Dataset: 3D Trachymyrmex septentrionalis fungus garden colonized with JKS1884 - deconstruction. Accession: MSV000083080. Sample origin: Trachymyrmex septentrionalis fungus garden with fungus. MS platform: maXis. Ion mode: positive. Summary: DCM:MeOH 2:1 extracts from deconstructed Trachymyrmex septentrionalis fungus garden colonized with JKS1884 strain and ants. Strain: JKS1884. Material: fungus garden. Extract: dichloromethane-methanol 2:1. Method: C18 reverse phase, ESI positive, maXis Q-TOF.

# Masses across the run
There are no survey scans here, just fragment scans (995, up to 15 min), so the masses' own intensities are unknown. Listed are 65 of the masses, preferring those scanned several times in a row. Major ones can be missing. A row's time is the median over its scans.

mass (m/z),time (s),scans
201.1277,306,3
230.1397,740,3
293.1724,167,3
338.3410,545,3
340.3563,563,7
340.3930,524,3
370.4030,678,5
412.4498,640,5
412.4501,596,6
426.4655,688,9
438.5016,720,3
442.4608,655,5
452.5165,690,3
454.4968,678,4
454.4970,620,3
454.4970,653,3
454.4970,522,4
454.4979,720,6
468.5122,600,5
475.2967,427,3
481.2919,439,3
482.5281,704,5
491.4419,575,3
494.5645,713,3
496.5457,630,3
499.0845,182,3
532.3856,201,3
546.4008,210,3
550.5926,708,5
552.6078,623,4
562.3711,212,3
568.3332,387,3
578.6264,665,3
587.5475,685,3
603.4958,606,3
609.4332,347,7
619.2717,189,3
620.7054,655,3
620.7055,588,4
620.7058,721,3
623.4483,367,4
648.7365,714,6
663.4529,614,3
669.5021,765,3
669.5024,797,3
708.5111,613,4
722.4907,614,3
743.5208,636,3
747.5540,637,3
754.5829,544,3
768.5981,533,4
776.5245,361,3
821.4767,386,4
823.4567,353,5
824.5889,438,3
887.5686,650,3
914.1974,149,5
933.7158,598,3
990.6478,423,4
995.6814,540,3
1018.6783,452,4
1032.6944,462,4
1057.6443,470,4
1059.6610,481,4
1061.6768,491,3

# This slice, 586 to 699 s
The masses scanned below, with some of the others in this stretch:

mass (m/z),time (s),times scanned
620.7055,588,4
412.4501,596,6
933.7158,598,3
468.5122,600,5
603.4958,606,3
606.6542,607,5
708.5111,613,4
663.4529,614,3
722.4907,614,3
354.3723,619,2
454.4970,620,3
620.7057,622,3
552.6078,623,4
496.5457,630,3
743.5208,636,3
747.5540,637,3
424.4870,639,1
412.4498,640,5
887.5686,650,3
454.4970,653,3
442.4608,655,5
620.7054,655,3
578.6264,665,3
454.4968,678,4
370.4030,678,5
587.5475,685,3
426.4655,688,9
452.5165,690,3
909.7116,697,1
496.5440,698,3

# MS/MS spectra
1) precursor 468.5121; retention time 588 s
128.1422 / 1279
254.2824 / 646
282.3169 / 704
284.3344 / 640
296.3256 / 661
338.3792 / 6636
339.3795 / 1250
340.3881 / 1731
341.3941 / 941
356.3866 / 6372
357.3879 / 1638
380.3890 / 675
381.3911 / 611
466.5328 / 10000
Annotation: Tentative composition C31H66NO+.

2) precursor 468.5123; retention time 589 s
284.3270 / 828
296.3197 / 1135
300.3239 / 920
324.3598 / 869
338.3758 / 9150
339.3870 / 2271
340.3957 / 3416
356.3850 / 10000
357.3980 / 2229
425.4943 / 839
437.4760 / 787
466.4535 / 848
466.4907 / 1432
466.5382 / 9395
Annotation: Tentative composition C31H66NO+. This spectrum alone may not be enough to confirm it.

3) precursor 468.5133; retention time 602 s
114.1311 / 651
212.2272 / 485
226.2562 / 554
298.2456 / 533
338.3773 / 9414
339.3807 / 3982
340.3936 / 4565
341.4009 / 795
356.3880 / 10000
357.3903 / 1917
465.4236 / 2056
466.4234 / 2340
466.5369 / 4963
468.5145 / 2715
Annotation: Tentative composition C31H66NO+. (p = 0.52).
Annotated peaks:
  468.5145 = C31H66NO+ (precursor)
  356.3880 = C23H50NO+
  340.3936 = C23H50N+
  338.3773 = C23H48N+

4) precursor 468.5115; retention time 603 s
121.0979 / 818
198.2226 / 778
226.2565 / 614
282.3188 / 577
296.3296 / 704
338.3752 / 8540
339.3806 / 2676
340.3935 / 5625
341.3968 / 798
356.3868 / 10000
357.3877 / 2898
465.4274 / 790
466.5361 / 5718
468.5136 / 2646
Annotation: Tentative composition C31H66NO+.

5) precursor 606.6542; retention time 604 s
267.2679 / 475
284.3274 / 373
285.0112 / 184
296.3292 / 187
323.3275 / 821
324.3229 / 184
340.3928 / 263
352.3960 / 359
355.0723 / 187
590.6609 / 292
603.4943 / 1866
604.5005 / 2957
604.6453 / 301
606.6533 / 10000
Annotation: Reads as siloxane background ion. A better scan would help confirm this. (p = 0.93)

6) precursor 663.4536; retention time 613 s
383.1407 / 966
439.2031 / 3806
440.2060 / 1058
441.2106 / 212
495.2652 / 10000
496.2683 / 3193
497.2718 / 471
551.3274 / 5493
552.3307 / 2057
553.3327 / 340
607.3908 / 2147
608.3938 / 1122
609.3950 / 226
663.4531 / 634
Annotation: Level 2: Tris(2,4-di-tert-butylphenyl)phosphate | C42H63O4P | [M+H]+ | CC(C)(C)c1ccc(OP(=O)(Oc2ccc(C(C)(C)C)cc2C(C)(C)C)Oc2ccc(C(C)(C)C)cc2C(C)(C)C)c(C(C)(C)C)c1. Compound class: Organic phosphoric acids and derivatives.
Annotated peaks:
  663.4531 = C42H64O4P+ (precursor)
  607.3908 = C38H56O4P+ (C4H8 lost)
  551.3274 = C34H48O4P+
  495.2652 = C30H40O4P+
  439.2031 = C26H32O4P+
  383.1407 = C22H24O4P+

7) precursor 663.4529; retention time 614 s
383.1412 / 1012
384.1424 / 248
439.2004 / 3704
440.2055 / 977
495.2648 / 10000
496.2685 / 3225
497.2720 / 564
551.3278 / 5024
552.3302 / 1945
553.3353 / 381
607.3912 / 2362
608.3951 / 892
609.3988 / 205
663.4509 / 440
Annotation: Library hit: Tris(2,4-di-tert-butylphenyl)phosphate; C42H63O4P; [M+H]+; c1(OP(=O)(Oc2ccc(C(C)(C)C)cc2C(C)(C)C)Oc2ccc(C(C)(C)C)cc2C(C)(C)C)ccc(C(C)(C)C)cc1C(C)(C)C. Compound class: Organic acids and derivatives > Organic phosphoric acids and derivatives.
Annotated peaks:
  663.4509 = C42H64O4P+ (precursor)
  607.3912 = C38H56O4P+ (C4H8 lost)
  551.3278 = C34H48O4P+
  495.2648 = C30H40O4P+
  383.1412 = C22H24O4P+

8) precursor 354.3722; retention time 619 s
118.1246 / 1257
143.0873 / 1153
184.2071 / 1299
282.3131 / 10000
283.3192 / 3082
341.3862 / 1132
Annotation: Tentative composition C23H48NO+.

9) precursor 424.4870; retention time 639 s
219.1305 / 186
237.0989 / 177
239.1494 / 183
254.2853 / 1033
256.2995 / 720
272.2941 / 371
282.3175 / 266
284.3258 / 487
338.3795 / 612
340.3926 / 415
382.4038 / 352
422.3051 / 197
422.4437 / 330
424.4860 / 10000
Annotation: Composition C29H62N+; not identified further. (p = 0.91). Class: Organonitrogen compounds.
Annotated peaks:
  424.4860 = C29H62N+ (precursor)
  340.3926 = C23H50N+ (C6H12 lost)
  338.3795 = C23H48N+ (C6H14 lost)
  282.3175 = C19H40N+
  256.2995 = C17H38N+
  254.2853 = C17H36N+

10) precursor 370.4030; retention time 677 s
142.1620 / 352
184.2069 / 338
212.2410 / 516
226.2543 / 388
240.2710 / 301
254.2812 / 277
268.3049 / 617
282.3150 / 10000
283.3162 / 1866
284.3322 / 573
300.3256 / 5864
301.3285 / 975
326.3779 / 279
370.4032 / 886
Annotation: Composition C24H52NO+; not identified further. (p = 0.99). Class: Organonitrogen compounds.
Annotated peaks:
  370.4032 = C24H52NO+ (precursor)
  300.3256 = C19H42NO+ (C5H10 lost)
  284.3322 = C19H42N+ (C5H10O lost)
  282.3150 = C19H40N+ (C5H12O lost)

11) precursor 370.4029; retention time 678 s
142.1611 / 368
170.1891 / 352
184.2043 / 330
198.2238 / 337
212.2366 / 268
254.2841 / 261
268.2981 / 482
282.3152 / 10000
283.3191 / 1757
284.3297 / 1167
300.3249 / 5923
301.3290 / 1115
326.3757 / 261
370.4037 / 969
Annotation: Composition C24H52NO+; not identified further. (p = 0.99). Class: Organonitrogen compounds.
Annotated peaks:
  370.4037 = C24H52NO+ (precursor)
  300.3249 = C19H42NO+ (C5H10 lost)
  282.3152 = C19H40N+ (C5H12O lost)

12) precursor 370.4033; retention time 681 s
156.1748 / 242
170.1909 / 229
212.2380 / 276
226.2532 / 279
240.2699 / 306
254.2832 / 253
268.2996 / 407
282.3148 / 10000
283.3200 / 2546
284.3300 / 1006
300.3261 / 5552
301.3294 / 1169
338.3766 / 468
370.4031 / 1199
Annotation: Composition C24H52NO+; not identified further. (p = 0.99). Class: Organonitrogen compounds.
Annotated peaks:
  370.4031 = C24H52NO+ (precursor)
  300.3261 = C19H42NO+ (C5H10 lost)
  282.3148 = C19H40N+ (C5H12O lost)
  268.2996 = C18H38N+

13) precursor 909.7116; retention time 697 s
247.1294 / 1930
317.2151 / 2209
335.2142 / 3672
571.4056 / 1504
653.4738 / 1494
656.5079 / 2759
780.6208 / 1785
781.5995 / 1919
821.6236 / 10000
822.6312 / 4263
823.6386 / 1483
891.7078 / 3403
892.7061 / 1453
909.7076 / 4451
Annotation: Tentative composition C55H98NaO8+.
Annotated peaks:
  909.7076 = C55H98NaO8+ (precursor)
  891.7078 = C55H96NaO7+ (H2O lost)
  822.6312 = C50H87NaO7+•
  821.6236 = C50H86NaO7+ (C5H12O lost)
  781.5995 = C47H82NaO7+
  780.6208 = C48H85NaO6+•
  653.4738 = C39H66NaO6+

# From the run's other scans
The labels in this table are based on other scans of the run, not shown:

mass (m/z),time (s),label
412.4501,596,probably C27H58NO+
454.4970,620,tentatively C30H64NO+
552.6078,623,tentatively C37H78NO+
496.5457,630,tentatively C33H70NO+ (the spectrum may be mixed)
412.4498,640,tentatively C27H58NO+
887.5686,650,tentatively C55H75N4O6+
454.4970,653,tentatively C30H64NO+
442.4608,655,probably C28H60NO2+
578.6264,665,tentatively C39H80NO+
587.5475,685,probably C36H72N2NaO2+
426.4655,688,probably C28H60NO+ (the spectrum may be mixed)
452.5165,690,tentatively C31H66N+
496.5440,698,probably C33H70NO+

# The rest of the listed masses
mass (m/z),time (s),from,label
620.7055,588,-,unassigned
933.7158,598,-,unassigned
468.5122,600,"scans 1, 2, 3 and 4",tentatively C31H66NO+
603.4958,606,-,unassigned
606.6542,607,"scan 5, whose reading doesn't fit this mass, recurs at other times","unassigned (perhaps background, or a peak's tail)"
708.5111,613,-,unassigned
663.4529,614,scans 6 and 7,"putatively Tris(2,4-di-tert-butylphenyl)phosphate, C42H63O4P [M+H]+, usually a lab contaminant"
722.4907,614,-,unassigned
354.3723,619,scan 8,tentatively C23H48NO+
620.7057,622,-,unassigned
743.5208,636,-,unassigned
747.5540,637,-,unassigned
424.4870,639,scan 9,C29H62N+
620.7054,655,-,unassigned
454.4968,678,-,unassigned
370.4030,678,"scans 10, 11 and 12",C24H52NO+
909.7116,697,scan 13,tentatively C55H98NaO8+